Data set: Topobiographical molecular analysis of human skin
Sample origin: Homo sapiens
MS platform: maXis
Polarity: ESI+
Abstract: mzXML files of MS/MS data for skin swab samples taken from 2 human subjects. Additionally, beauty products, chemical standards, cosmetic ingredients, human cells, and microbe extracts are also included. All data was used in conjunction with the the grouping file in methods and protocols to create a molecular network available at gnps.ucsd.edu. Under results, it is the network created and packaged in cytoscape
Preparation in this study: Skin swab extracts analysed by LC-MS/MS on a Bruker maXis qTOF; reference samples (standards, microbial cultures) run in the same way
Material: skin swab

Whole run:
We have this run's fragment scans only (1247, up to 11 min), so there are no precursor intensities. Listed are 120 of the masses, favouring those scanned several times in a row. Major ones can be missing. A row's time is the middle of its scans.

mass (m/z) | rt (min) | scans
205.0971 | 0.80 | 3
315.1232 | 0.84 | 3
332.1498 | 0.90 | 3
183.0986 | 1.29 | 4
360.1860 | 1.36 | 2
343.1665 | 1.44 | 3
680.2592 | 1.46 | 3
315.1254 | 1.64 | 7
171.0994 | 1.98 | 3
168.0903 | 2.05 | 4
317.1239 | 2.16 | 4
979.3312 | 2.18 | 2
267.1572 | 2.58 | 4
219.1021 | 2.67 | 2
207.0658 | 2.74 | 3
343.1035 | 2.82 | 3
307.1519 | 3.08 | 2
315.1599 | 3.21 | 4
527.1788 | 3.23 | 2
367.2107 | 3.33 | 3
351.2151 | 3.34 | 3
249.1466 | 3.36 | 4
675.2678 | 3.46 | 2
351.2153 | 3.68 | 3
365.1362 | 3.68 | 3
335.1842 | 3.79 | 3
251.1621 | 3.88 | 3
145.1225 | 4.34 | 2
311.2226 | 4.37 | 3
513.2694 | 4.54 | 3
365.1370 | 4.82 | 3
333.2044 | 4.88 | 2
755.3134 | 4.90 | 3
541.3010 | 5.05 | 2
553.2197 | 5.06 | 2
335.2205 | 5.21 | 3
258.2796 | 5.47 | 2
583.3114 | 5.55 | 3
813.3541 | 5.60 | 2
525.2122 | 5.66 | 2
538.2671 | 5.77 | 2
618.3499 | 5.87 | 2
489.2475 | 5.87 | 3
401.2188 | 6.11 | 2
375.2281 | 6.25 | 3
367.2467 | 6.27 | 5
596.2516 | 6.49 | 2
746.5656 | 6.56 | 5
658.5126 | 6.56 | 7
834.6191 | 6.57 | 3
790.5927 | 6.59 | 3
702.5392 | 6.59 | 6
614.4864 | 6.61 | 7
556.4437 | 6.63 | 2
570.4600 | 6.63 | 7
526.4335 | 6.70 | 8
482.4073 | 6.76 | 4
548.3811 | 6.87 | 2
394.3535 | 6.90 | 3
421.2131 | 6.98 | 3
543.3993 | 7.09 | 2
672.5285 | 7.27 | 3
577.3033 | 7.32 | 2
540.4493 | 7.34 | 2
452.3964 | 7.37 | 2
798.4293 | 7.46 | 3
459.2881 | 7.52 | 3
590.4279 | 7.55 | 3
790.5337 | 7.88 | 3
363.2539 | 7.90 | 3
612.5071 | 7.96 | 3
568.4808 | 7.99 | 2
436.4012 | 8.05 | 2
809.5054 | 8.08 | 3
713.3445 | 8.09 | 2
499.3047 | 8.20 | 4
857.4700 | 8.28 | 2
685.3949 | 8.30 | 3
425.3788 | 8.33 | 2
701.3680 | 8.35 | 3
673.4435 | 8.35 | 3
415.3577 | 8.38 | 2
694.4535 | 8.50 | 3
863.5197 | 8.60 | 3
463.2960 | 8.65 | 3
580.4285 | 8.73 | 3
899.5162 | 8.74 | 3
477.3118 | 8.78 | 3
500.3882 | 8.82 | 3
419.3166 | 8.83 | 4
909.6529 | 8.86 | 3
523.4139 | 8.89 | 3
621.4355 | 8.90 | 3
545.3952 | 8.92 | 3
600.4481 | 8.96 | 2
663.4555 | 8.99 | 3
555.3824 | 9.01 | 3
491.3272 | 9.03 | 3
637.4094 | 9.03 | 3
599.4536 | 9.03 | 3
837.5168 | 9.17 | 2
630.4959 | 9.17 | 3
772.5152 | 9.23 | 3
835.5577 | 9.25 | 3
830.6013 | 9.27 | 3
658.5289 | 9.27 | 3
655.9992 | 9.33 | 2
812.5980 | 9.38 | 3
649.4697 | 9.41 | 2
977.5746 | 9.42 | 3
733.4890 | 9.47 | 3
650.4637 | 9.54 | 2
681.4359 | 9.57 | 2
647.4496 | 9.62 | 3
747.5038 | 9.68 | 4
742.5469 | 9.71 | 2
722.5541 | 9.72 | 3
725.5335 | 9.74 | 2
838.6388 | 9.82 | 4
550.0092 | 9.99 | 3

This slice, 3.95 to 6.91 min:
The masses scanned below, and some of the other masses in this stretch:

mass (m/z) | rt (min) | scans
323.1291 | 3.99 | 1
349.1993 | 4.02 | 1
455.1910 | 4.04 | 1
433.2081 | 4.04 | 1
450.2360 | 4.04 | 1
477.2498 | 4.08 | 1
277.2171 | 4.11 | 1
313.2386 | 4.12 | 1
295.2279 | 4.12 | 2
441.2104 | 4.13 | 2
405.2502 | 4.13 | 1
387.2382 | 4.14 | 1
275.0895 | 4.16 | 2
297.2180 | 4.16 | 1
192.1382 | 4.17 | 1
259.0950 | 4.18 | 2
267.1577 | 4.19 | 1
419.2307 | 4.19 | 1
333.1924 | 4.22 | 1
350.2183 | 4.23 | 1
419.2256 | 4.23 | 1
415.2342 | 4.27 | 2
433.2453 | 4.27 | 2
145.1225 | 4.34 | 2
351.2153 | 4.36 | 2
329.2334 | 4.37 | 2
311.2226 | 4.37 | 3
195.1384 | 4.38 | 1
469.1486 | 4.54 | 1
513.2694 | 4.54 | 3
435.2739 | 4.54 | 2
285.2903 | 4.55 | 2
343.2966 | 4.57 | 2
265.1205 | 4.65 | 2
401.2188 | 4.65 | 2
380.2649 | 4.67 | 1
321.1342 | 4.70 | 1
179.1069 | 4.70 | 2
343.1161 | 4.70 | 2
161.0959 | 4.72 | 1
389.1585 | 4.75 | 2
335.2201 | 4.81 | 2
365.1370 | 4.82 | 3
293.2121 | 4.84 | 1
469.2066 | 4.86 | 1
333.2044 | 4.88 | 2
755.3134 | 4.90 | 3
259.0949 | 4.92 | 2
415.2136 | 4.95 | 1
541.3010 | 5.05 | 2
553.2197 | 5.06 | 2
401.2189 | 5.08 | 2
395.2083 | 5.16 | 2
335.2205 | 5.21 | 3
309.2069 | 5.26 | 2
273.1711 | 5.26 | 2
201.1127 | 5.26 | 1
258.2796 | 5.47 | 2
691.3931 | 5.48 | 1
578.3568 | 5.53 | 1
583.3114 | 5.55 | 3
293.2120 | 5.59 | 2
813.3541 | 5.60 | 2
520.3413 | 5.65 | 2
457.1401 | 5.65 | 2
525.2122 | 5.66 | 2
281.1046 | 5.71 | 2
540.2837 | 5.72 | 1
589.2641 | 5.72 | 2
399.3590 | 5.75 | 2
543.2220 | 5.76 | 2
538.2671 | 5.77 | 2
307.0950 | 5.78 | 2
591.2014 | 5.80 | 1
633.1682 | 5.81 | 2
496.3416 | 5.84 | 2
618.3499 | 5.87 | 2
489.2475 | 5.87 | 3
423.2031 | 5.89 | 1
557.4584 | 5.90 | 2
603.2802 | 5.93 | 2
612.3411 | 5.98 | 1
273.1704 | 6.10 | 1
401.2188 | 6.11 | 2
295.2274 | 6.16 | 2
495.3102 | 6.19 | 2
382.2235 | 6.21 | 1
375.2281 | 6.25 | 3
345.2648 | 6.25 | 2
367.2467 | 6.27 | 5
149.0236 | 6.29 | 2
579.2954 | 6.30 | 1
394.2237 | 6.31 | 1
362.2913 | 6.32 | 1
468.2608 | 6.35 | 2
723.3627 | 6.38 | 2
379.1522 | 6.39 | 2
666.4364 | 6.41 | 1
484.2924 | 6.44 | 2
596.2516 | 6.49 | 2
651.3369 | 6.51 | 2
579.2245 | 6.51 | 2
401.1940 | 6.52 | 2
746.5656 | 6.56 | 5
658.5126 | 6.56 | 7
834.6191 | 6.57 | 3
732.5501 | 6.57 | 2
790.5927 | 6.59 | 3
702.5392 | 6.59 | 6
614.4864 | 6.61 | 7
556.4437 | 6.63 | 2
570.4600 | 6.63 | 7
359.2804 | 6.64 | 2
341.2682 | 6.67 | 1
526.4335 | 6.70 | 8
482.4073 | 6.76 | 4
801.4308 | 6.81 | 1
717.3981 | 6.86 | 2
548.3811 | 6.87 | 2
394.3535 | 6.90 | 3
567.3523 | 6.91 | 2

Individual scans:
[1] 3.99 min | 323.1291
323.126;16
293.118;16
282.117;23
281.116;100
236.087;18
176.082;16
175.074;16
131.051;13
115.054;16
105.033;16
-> Ion formula probably C20H19O4+. A better scan would help confirm this.
Fragment ions:
- 105.033 C7H5O+
- 115.054 C9H7+
- 175.074 C11H11O2+ loss of C9H8O2
- 281.116 C18H17O3+ loss of C2H2O
- 293.118 C19H17O3+ loss of CH2O
- 323.126 precursor

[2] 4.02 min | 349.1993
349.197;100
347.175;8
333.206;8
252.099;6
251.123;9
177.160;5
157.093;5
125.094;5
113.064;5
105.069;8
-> Ion formula probably C18H30NaO5+. This ion alone may not settle the call.

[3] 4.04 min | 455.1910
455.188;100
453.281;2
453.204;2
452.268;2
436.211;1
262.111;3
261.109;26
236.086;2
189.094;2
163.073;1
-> Tentatively 1,4,7,14,17,20-hexaoxacyclohexacosane-8,13,21,26-tetrone, O=C1CCCCC(=O)OCCOCCOC(=O)CCCCC(=O)OCCOCCO1 (C20H32O10, [M+Na]+). This ion alone may not settle the call.
Fragment ions:
- 261.109 C13H18NaO4+ loss of C7H14O6
- 455.188 precursor

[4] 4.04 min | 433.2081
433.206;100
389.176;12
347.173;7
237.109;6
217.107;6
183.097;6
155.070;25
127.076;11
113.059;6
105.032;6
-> Comes out with scan 3, and together they fit one molecule, C20H32O10, as [M+Na]+ there and [M+H]+ here. That would make the ion C20H33O10+.

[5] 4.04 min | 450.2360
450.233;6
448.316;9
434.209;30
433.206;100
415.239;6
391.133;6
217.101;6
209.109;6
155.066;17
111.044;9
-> Appears at about the same time as scan 3, and together they fit one molecule, C20H32O10, as [M+Na]+ there and [M+NH4]+ here. The ion is then C20H36NO10+.
Fragment ions:
- 111.044 C6H7O2+
- 217.101 C17H13+
- 433.206 C20H33O10+ loss of NH3
- 450.233 precursor
Chance of each structure for C20H32O10 [M+NH4]+:
- 0.38 1,4,7,14,17,20-hexaoxacyclohexacosane-8,13,21,26-tetrone, O=C1CCCCC(=O)OCCOCCOC(=O)CCCCC(=O)OCCOCCO1
- 0.06 C1COC2COC3C(COC23)OCCOCCOC2COC3C(COC23)OCCO1
- 0.56 none of these

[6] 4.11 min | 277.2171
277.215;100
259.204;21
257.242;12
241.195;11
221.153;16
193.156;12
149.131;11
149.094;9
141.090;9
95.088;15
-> Ion formula probably C18H29O2+.

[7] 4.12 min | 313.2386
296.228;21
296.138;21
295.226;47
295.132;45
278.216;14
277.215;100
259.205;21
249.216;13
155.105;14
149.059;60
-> Ion formula probably C18H33O4+.
Fragment ions:
- 149.059 C9H9O2+
- 155.105 C9H15O2+ loss of C9H18O2
- 259.205 C18H27O+ loss of 3 H2O
- 277.215 C18H29O2+ loss of 2 H2O
- 295.226 C18H31O3+ loss of H2O

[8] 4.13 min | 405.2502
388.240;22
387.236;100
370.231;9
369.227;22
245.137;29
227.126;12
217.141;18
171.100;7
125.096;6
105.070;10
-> Ion formula probably C20H37O8+.
Fragment ions:
- 105.070 C8H9+
- 125.096 C8H13O+
- 171.100 C9H15O3+
- 217.141 C11H21O4+ loss of C9H16O4
- 227.126 C12H19O4+ loss of C8H18O4
- 245.137 C12H21O5+ loss of C8H16O3
- 369.227 C20H33O6+ loss of 2 H2O
- 387.236 C20H35O7+ loss of H2O

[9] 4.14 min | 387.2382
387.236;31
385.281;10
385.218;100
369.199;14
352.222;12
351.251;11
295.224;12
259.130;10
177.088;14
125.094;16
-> Composition C20H35O7+; not identified further. This ion alone may not settle the call.

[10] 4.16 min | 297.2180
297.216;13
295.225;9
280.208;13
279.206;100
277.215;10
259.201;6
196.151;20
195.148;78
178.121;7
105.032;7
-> C16H29N2O3+; most likely C16H28N2O3 as [M+H]+. No structure assigned.
Fragment ions:
- 105.032 C7H5O+
- 178.121 C11H16NO+ loss of C5H13NO2
- 195.148 C11H19N2O+ loss of C5H10O2
- 259.201 C13H27N2O3+ loss of C3H2
- 279.206 C16H27N2O2+ loss of H2O
- 297.216 precursor

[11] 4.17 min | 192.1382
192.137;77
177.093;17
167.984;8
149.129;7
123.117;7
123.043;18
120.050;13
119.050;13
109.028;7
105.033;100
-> Ion formula probably C12H18NO+. A better scan would help confirm this.
Fragment ions:
- 105.033 C7H5O+ loss of C5H13N
- 119.050 C8H7O+ loss of C4H11N
- 123.117 C9H15+ loss of C3H3NO
- 192.137 precursor

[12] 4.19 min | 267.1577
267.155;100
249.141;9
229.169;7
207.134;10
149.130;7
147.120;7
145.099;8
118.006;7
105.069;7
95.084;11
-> Ion formula probably C15H23O4+. A better scan would help confirm this.

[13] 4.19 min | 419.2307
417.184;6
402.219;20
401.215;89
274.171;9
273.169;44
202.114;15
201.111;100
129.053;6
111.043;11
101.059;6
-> Tentatively (AA-BD)2 linear, O=C(O)CCCCC(=O)OCCCCOC(=O)CCCCC(=O)OCCCCO (C20H34O9, [M+H]+).
Fragment ions:
- 101.059 C5H9O2+
- 111.043 C6H7O2+
- 129.053 C6H9O3+
- 201.111 C10H17O4+
- 273.169 C14H25O5+ loss of C6H10O4
- 401.215 C20H33O8+ loss of H2O
Chance of each structure for C20H34O9 [M+H]+:
- 0.63 (AA-BD)2 linear, O=C(O)CCCCC(=O)OCCCCOC(=O)CCCCC(=O)OCCCCO
- 0.37 none of these

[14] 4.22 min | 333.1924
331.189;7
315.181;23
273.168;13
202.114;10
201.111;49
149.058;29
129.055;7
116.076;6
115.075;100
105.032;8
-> C16H29O7+; most likely C16H28O7 as [M+H]+. No structure assigned.
Fragment ions:
- 105.032 C7H5O+
- 115.075 C6H11O2+
- 129.055 C6H9O3+
- 149.058 C9H9O2+
- 201.111 C10H17O4+ loss of C6H12O3
- 273.168 C14H25O5+ loss of C2H4O2
- 315.181 C16H27O6+ loss of H2O

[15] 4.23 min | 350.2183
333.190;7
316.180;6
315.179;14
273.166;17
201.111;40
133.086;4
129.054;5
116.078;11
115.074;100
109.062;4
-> Appears at about the same time as scan 14, and together they fit one molecule, C16H28O7, as [M+H]+ there and [M+NH4]+ here. The ion is then C16H32NO7+.
Fragment ions:
- 115.074 C6H11O2+
- 129.054 C6H9O3+
- 133.086 C6H13O3+
- 201.111 C10H17O4+ loss of C6H15NO3
- 273.166 C14H25O5+ loss of C2H7NO2
- 315.179 C16H27O6+ loss of H2O + NH3
- 333.190 C16H29O7+ loss of NH3

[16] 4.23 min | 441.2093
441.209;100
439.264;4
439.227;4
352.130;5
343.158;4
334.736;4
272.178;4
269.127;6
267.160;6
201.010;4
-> Elutes with scan 13, and together they fit one molecule, C20H34O9, as [M+H]+ there and [M+Na]+ here. So this ion is probably C20H34NaO9+.

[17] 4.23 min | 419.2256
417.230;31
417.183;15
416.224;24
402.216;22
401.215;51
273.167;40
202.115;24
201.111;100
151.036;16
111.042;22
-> Tentatively (AA-BD)2 linear, O=C(O)CCCCC(=O)OCCCCOC(=O)CCCCC(=O)OCCCCO (C20H34O9, [M+H]+). A better scan would help confirm this.
Fragment ions:
- 111.042 C6H7O2+
- 201.111 C10H17O4+
- 273.167 C14H25O5+ loss of C6H10O4
- 401.215 C20H33O8+ loss of H2O
Chance of each structure for C20H34O9 [M+H]+:
- 0.59 (AA-BD)2 linear, O=C(O)CCCCC(=O)OCCCCOC(=O)CCCCC(=O)OCCCCO
- 0.41 none of these

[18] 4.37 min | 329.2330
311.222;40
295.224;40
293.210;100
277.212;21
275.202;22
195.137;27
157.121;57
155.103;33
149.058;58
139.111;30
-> Composition C18H33O5+; not identified further.
Fragment ions:
- 139.111 C9H15O+ loss of C9H18O4
- 149.058 C9H9O2+
- 157.121 C9H17O2+ loss of C9H16O3
- 195.137 C12H19O2+ loss of C6H14O3
- 275.202 C18H27O2+ loss of 3 H2O
- 293.210 C18H29O3+ loss of 2 H2O
- 311.222 C18H31O4+ loss of H2O

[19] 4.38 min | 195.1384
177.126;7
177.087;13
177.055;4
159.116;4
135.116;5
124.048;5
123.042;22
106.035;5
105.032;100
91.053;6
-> C12H19O2+; most likely C12H18O2 as [M+H]+. No structure assigned.
Fragment ions:
- 91.053 C7H7+ loss of C5H12O2
- 105.032 C7H5O+
- 123.042 C7H7O2+ loss of C5H12
- 135.116 C10H15+ loss of C2H4O2
- 177.126 C12H17O+ loss of H2O
Chance of each structure for C12H18O2 [M+H]+:
- 0.04 C=C(C)C1CC=C(C)C(OC(C)=O)C1
- 0.04 Sedanolide, CCCCC1OC(=O)C2=CCCCC21
- 0.04 4-hexylbenzene-1,2-diol, CCCCCCc1ccc(O)c(O)c1
- 0.88 none of these

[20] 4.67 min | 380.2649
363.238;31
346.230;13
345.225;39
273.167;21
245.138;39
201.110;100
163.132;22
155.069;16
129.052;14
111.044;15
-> C18H38NO7+; most likely C18H34O7 as [M+NH4]+. No structure assigned.
Fragment ions:
- 111.044 C6H7O2+
- 155.069 C8H11O3+
- 163.132 C8H19O3+
- 201.110 C10H17O4+
- 345.225 C18H33O6+ loss of H2O + NH3
- 363.238 C18H35O7+ loss of NH3

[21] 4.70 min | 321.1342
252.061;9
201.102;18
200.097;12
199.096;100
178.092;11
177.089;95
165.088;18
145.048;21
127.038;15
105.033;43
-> Ion formula probably C17H21O6+.
Fragment ions:
- 105.033 C7H5O+
- 127.038 C6H7O3+ loss of C11H14O3
- 145.048 C6H9O4+ loss of C11H12O2
- 177.089 C11H13O2+ loss of C6H8O4
- 199.096 C10H15O4+ loss of C7H6O2

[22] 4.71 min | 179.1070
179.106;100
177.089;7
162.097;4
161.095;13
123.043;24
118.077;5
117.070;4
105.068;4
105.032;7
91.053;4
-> [M+H]+ of C11H14O2, probably 4-tert-Butylbenzoic acid, CC(C)(C)c1ccc(C(=O)O)cc1. Likely class: Benzene and substituted derivatives.
Fragment ions:
- 91.053 C7H7+ loss of C4H8O2
- 105.032 C7H5O+ benzoyl
- 105.068 C8H9+ loss of C3H6O2
- 117.070 C9H9+ loss of C2H6O2
- 123.043 C7H7O2+ loss of C4H8
- 161.095 C11H13O+ loss of H2O
- 179.106 precursor
Chance of each structure for C11H14O2 [M+H]+:
- 0.89 4-tert-Butylbenzoic acid, CC(C)(C)c1ccc(C(=O)O)cc1
- 0.11 none of these

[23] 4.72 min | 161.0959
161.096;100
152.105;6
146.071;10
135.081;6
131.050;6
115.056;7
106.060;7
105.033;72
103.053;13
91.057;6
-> Comes out with scan 22, and together they fit one molecule, C11H14O2, as [M+H]+ there and [M+H-H2O]+ here. So this ion is probably C11H13O+.
Fragment ions:
- 103.053 C8H7+ loss of C3H6O
- 105.033 C7H5O+ loss of C4H8
- 131.050 C9H7O+ loss of C2H6
- 135.081 C9H11O+ loss of C2H2
- 161.096 precursor

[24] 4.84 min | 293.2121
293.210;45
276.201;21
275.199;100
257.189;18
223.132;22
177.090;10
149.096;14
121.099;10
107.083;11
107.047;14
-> Composition C18H29O3+; not identified further.
Fragment ions:
- 107.047 C7H7O+ loss of C11H22O2
- 107.083 C8H11+ loss of C10H18O3
- 121.099 C9H13+ loss of C9H16O3
- 149.096 C10H13O+ loss of C8H16O2
- 177.090 C11H13O2+ loss of C7H16O
- 223.132 C13H19O3+ loss of C5H10
- 257.189 C18H25O+ loss of 2 H2O
- 275.199 C18H27O2+ loss of H2O
- 293.210 precursor

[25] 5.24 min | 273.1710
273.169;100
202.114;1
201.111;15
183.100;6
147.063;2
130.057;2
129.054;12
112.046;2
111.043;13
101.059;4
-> Composition C14H25O5+; not identified further.
Fragment ions:
- 101.059 C5H9O2+ loss of C9H16O3
- 111.043 C6H7O2+ loss of C8H18O3
- 129.054 C6H9O3+ loss of C8H16O2
- 147.063 C6H11O4+ loss of C8H14O
- 183.100 C10H15O3+ loss of C4H10O2
- 201.111 C10H17O4+ loss of C4H8O
- 273.169 precursor

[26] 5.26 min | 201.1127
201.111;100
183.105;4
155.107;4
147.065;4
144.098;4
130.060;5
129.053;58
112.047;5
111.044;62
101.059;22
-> Composition C10H17O4+; not identified further.
Fragment ions:
- 101.059 C5H9O2+ loss of C5H8O2
- 111.044 C6H7O2+ loss of C4H10O2
- 129.053 C6H9O3+ loss of C4H8O
- 147.065 C6H11O4+ loss of C4H6
- 155.107 C9H15O2+ loss of CH2O2
- 201.111 precursor
Chance of each structure:
- 0.25 1,6-dioxacyclododecane-7,12-dione, O=C1CCCCC(=O)OCCCCO1 as [M+H]+
- 0.07 2-methyl-1,5-dioxacycloundecane-6,11-dione, CC1CCOC(=O)CCCCC(=O)O1 as [M+H]+
- 0.06 6-(2-hydroxybutoxy)-6-oxohexanoic acid, CCC(O)COC(=O)CCCCC(=O)O as [M+H-H2O]+
- 0.05 3-methyl-1,5-dioxacycloundecane-6,11-dione, CC1COC(=O)CCCCC(=O)OC1 as [M+H]+
- 0.04 2,3-dimethyl-1,4-dioxecane-5,10-dione, CC1OC(=O)CCCCC(=O)OC1C as [M+H]+
- 0.53 none of these

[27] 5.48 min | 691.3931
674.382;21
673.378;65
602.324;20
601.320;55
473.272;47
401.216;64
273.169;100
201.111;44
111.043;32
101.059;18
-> C34H59O14+; most likely C34H58O14 as [M+H]+. No structure assigned.
Fragment ions:
- 101.059 C5H9O2+
- 111.043 C6H7O2+
- 201.111 C10H17O4+
- 273.169 C14H25O5+
- 401.216 C20H33O8+
- 473.272 C24H41O9+
- 601.320 C30H49O12+ loss of C4H10O2
- 673.378 C34H57O13+ loss of H2O

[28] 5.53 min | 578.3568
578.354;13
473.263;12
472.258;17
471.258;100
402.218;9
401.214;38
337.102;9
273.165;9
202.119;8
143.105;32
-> C28H52NO11+; most likely C28H48O11 as [M+NH4]+. No structure assigned. Much of the strong signal is not assigned to this ion.

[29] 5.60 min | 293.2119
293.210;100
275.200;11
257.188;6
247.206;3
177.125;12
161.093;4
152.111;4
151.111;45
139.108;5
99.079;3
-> Composition C18H29O3+; not identified further.
Fragment ions:
- 99.079 C6H11O+ loss of C12H18O2
- 151.111 C10H15O+ loss of C8H14O2
- 177.125 C12H17O+ loss of C6H12O2
- 247.206 C17H27O+ loss of CH2O2
- 257.188 C18H25O+ loss of 2 H2O
- 275.200 C18H27O2+ loss of H2O
- 293.210 precursor
Chance of each structure for C18H28O3 [M+H]+:
- 0.14 Mueggelone, CCC=CCC1OC1C=CC1CCCCCCCC(=O)O1
- 0.11 12,13(S)-EOTrE, CCC=CCC1OC1=CC=CCCCCCCCC(=O)O
- 0.75 none of these

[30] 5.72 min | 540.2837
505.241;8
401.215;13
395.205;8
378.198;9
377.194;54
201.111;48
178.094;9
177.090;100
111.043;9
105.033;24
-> C27H42NO10+; most likely C27H38O10 as [M+NH4]+. No structure assigned.
Fragment ions:
- 105.033 C7H5O+
- 111.043 C6H7O2+
- 177.090 C11H13O2+
- 201.111 C10H17O4+
- 377.194 C21H29O6+ loss of C6H13NO4
- 395.205 C21H31O7+ loss of C6H11NO3
- 401.215 C20H33O8+ loss of C7H9NO2
- 505.241 C27H37O9+ loss of H2O + NH3

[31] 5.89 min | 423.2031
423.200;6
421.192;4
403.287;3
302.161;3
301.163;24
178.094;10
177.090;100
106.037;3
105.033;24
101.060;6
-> Ion formula probably C22H31O8+. This ion alone may not settle the call.
Fragment ions:
- 101.060 C5H9O2+
- 105.033 C7H5O+
- 177.090 C11H13O2+
- 301.163 C15H25O6+ loss of C7H6O2

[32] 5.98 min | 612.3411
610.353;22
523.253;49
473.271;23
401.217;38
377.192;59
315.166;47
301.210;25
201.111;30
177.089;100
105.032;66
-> Ion formula probably C31H50NO11+. A better scan would help confirm this.
Fragment ions:
- 105.032 C7H5O+
- 177.089 C11H13O2+
- 201.111 C10H17O4+
- 377.192 C21H29O6+
- 401.217 C20H33O8+
- 473.271 C24H41O9+ loss of C7H9NO2
- 523.253 C27H39O10+ loss of C4H11NO

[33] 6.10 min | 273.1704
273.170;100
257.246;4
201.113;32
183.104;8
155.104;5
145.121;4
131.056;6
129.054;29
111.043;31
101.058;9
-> Composition C14H25O5+; not identified further.
Fragment ions:
- 101.058 C5H9O2+ loss of C9H16O3
- 111.043 C6H7O2+ loss of C8H18O3
- 129.054 C6H9O3+ loss of C8H16O2
- 145.121 C8H17O2+ loss of C6H8O3
- 155.104 C9H15O2+ loss of C5H10O3
- 201.113 C10H17O4+ loss of C4H8O
- 273.170 precursor

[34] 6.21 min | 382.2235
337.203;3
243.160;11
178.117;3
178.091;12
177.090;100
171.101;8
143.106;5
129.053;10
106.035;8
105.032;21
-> C20H32NO6+; most likely C20H28O6 as [M+NH4]+. No structure assigned.
Fragment ions:
- 105.032 C7H5O+
- 129.053 C6H9O3+
- 143.106 C8H15O2+
- 171.101 C9H15O3+
- 177.090 C11H13O2+

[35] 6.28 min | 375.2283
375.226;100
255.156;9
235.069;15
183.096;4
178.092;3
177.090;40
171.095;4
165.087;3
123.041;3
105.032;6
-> Ion formula probably C21H31N2O4+.
Fragment ions:
- 105.032 C7H5O+
- 123.041 C2H7N2O4+
- 165.087 C5H13N2O4+
- 177.090 C11H13O2+ loss of C10H18N2O2
- 235.069 C11H11N2O4+ loss of C10H20
- 255.156 C14H23O4+ loss of C7H8N2
- 375.226 precursor

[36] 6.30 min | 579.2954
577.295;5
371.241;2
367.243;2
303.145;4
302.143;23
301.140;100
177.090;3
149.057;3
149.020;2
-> Composition C32H44NaO8+; not identified further.

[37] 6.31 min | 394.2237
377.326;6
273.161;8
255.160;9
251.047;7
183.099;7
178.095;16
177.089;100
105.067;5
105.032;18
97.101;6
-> C21H32NO6+; most likely C21H28O6 as [M+NH4]+. No structure assigned. A better scan would help confirm this.
Fragment ions:
- 97.101 C7H13+
- 105.032 C7H5O+
- 105.067 C8H9+
- 177.089 C11H13O2+
- 183.099 C10H15O3+
- 255.160 C14H23O4+ loss of C7H9NO2

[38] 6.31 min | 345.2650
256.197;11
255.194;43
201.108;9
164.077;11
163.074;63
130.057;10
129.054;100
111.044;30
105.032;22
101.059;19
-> C19H37O5+; most likely C19H36O5 as [M+H]+. No structure assigned. Likely class: Fatty Acyls.
Fragment ions:
- 101.059 C5H9O2+
- 105.032 C7H5O+
- 111.044 C6H7O2+
- 129.054 C6H9O3+
- 163.074 C10H11O2+
- 255.194 C15H27O3+ loss of C4H10O2

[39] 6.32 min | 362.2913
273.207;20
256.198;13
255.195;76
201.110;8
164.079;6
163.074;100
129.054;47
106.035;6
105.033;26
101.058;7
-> Comes out with scan 38, and together they fit one molecule, C19H36O5, as [M+H]+ there and [M+NH4]+ here. So this ion is probably C19H40NO5+.
Fragment ions:
- 101.058 C5H9O2+
- 105.033 C7H5O+
- 129.054 C6H9O3+
- 163.074 C10H11O2+

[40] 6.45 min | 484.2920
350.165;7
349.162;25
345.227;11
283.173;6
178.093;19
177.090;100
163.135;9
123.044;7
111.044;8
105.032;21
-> C25H42NO8+; most likely C25H38O8 as [M+NH4]+. No structure assigned. Likely class: Benzene and substituted derivatives.
Fragment ions:
- 105.032 C7H5O+
- 111.044 C6H7O2+
- 123.044 C7H7O2+
- 177.090 C11H13O2+
- 283.173 C12H27O7+
- 345.227 C18H33O6+ loss of C7H9NO2

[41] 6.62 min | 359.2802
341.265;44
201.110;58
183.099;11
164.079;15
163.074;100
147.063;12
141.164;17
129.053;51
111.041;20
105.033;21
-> C20H39O5+; most likely C20H38O5 as [M+H]+. No structure assigned. Likely class: Fatty Acyls.
Fragment ions:
- 105.033 C7H5O+
- 129.053 C6H9O3+
- 141.164 C10H21+
- 147.063 C6H11O4+
- 163.074 C10H11O2+
- 183.099 C10H15O3+
- 201.110 C10H17O4+ loss of C10H22O
- 341.265 C20H37O4+ loss of H2O

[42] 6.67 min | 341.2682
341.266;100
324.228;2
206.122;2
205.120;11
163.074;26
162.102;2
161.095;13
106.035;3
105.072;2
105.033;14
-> Comes out with scan 41, and the two masses fit one molecule, C20H38O5, as [M+H]+ there and [M+H-H2O]+ here. So this ion is probably C20H37O4+.
Fragment ions:
- 105.033 C7H5O+
- 161.095 C11H13O+
- 163.074 C10H11O2+
- 341.266 precursor

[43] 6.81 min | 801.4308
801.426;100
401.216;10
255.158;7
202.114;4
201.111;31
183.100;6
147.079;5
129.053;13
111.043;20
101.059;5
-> Ion formula probably C40H65O16+.
Fragment ions:
- 101.059 C5H9O2+
- 111.043 C6H7O2+
- 129.053 C6H9O3+
- 147.079 C10H11O+
- 183.100 C10H15O3+
- 201.111 C10H17O4+
- 255.158 C14H23O4+
- 401.216 C20H33O8+
Chance of each structure:
- 0.17 (AA-BD)2 cylic, O=C1CCCCC(=O)OCCCCOC(=O)CCCCC(=O)OCCCCO1 as [2M+H]+
- 0.11 O=C1CCCCC(=O)OCCCCOC(=O)CCCCC(=O)OCCCCOC(=O)CCCCC(=O)OCCCCOC(=O)CCCCC(=O)OCCCCO1 as [M+H]+
- 0.03 CC1COC(=O)CCCCC(=O)OCC(C)COC(=O)CCCCC(=O)OC1 as [2M+H]+ (in silico)
- 0.03 CC1OC(=O)CCCCC(=O)OC(C)C(C)OC(=O)CCCCC(=O)OC1C as [2M+H]+ (in silico)
- 0.66 none of these

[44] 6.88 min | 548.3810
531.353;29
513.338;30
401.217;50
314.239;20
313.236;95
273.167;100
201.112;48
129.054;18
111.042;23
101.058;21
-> C28H54NO9+; most likely C28H50O9 as [M+NH4]+. No structure assigned. Likely class: Fatty Acyls.
Fragment ions:
- 101.058 C5H9O2+
- 111.042 C6H7O2+
- 129.054 C6H9O3+
- 201.112 C10H17O4+
- 273.167 C14H25O5+
- 313.236 C18H33O4+
- 513.338 C28H49O8+ loss of H2O + NH3
- 531.353 C28H51O9+ loss of NH3

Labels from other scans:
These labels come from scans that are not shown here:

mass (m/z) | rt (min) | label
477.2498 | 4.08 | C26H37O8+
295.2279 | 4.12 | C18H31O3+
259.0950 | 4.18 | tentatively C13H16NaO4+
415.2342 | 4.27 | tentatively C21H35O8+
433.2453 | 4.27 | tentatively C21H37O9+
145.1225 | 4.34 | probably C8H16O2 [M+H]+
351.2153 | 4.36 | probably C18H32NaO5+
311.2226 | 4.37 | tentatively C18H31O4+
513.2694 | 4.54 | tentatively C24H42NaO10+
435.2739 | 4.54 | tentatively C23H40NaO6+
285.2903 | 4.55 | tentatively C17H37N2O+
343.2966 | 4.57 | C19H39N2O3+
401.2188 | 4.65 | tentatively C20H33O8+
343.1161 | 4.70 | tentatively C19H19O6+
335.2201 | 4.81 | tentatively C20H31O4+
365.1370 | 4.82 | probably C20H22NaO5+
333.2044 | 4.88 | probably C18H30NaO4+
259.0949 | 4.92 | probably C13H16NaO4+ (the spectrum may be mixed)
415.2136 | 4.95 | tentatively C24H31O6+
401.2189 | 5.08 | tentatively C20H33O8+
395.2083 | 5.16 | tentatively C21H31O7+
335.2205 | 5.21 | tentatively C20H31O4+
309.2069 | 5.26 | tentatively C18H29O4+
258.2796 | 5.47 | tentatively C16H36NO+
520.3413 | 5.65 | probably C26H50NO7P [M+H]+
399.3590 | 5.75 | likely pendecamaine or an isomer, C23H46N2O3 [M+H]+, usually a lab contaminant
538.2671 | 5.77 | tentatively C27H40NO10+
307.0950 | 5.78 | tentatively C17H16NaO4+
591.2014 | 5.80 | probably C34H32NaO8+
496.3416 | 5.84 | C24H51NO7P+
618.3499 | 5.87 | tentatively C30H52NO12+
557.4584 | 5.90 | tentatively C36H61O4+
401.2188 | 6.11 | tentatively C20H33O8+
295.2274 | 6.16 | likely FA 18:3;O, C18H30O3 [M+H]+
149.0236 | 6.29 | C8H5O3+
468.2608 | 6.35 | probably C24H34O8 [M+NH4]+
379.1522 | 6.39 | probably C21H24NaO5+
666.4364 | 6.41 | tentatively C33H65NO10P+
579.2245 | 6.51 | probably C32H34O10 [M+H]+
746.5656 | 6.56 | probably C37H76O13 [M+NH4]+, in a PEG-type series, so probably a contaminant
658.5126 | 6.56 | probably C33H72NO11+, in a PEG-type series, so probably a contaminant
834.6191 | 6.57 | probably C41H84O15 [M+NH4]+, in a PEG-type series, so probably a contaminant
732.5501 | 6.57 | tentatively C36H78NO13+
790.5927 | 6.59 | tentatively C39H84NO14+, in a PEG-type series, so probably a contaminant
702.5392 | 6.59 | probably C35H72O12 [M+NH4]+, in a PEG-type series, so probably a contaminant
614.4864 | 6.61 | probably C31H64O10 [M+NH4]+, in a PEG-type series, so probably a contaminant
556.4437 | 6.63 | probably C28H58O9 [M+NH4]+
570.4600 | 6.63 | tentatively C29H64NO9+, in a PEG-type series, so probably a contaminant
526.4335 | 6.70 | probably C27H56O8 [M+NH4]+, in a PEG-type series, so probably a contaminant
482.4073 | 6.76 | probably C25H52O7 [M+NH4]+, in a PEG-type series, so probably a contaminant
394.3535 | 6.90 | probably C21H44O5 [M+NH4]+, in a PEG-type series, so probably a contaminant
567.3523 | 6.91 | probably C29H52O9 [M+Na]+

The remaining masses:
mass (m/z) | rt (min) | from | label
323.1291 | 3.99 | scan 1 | tentatively C20H19O4+
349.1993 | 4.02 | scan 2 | tentatively C18H30NaO5+
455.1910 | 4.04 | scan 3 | tentatively 1,4,7,14,17,20-hexaoxacyclohexacosane-8,13,21,26-tetrone, C20H32O10 [M+Na]+, usually a lab contaminant
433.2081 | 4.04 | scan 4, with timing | probably [M+H]+ of the molecule that gives 455.1910 (C20H32O10), usually a lab contaminant
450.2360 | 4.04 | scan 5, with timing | probably [M+NH4]+ of the molecule that gives 455.1910 (C20H32O10), usually a lab contaminant
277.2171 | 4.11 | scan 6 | tentatively C18H29O2+
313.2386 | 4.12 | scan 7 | tentatively C18H33O4+
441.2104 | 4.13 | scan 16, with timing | probably [M+Na]+ of the molecule that gives 419.2307 (tentatively (AA-BD)2 linear), usually a lab contaminant
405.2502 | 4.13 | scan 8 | tentatively C20H37O8+
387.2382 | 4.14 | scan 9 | probably C20H35O7+
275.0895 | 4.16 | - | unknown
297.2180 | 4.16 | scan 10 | probably C16H28N2O3 [M+H]+
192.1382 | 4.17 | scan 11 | tentatively C12H18NO+
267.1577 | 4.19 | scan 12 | tentatively C15H23O4+
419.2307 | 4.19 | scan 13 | tentatively (AA-BD)2 linear, C20H34O9 [M+H]+, usually a lab contaminant
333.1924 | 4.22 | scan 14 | probably C16H28O7 [M+H]+
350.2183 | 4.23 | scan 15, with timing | probably [M+NH4]+ of the molecule that gives 333.1924 (C16H28O7)
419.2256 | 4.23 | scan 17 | tentatively (AA-BD)2 linear, C20H34O9 [M+H]+, usually a lab contaminant
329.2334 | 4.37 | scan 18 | C18H33O5+
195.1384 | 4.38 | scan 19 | probably C12H18O2 [M+H]+
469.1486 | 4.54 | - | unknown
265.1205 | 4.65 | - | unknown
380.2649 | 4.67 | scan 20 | probably C18H34O7 [M+NH4]+
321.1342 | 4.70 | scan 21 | tentatively C17H21O6+
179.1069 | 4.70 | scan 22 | likely 4-tert-Butylbenzoic acid, C11H14O2 [M+H]+
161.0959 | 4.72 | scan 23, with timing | probably [M+H-H2O]+ of the molecule that gives 179.1069 (likely 4-tert-Butylbenzoic acid)
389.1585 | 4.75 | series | probably a PEG-type polymer or detergent, one of a series 44.026 Da apart in neutral mass
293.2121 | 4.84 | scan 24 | C18H29O3+
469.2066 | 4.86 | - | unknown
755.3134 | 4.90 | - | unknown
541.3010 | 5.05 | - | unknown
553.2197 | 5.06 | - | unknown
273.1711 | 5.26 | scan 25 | C14H25O5+
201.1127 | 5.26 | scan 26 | C10H17O4+
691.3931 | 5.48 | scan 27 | probably C34H58O14 [M+H]+
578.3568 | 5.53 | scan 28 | probably C28H48O11 [M+NH4]+ (the spectrum may be mixed)
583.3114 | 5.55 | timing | probably [M+Na]+ of the molecule that gives 578.3568 (C28H48O11)
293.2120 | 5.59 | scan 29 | C18H29O3+
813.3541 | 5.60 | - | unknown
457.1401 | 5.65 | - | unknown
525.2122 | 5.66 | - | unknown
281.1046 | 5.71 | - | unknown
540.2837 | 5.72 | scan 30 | probably C27H38O10 [M+NH4]+
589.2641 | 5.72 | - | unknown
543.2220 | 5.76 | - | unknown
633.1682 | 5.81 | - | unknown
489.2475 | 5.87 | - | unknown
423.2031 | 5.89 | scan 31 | tentatively C22H31O8+
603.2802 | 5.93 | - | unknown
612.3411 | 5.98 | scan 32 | tentatively C31H50NO11+
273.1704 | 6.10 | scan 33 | C14H25O5+
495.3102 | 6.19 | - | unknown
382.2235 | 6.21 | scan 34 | probably C20H28O6 [M+NH4]+
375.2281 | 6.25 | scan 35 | tentatively C21H31N2O4+
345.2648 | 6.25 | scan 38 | probably C19H36O5 [M+H]+
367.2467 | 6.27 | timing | probably [M+Na]+ of the molecule that gives 345.2648 (C19H36O5)
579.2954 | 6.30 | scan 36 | C32H44NaO8+
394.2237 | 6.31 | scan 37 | probably C21H28O6 [M+NH4]+
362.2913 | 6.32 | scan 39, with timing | probably [M+NH4]+ of the molecule that gives 345.2648 (C19H36O5)
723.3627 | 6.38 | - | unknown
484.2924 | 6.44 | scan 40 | probably C25H38O8 [M+NH4]+
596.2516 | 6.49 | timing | probably [M+NH4]+ of the molecule that gives 579.2245 (C32H34O10)
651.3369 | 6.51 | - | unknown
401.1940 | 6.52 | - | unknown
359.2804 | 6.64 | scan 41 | probably C20H38O5 [M+H]+
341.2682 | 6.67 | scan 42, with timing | probably [M+H-H2O]+ of the molecule that gives 359.2804 (C20H38O5)
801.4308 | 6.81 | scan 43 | tentatively C40H65O16+
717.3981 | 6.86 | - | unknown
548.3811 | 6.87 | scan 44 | probably C28H50O9 [M+NH4]+

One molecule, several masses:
- At 4.04 min, 3 masses probably come from one molecule, tentatively 1,4,7,14,17,20-hexaoxacyclohexacosane-8,13,21,26-tetrone (C20H32O10), usually a lab contaminant: 455.1910 [M+Na]+, 433.2081 [M+H]+ and 450.2360 [M+NH4]+.
- At 4.19 min, 2 masses probably come from one molecule, tentatively (AA-BD)2 linear (C20H34O9), usually a lab contaminant: 419.2307 [M+H]+ and 441.2104 [M+Na]+.
- At 4.22 min, 2 masses probably come from one molecule, C16H28O7: 333.1924 [M+H]+ and 350.2183 [M+NH4]+.
- At 4.70 min, 2 masses probably come from one molecule, likely 4-tert-Butylbenzoic acid (C11H14O2): 179.1069 [M+H]+ and 161.0959 [M+H-H2O]+.
- At 5.53 min, 2 masses probably come from one molecule, C28H48O11: 578.3568 [M+NH4]+ and 583.3114 [M+Na]+.
- At 6.25 min, 3 masses probably come from one molecule, C19H36O5: 345.2648 [M+H]+, 367.2467 [M+Na]+ and 362.2913 [M+NH4]+.
- At 6.51 min, 2 masses probably come from one molecule, C32H34O10: 579.2245 [M+H]+ and 596.2516 [M+NH4]+.
- At 6.64 min, 2 masses probably come from one molecule, C20H38O5: 359.2804 [M+H]+ and 341.2682 [M+H-H2O]+.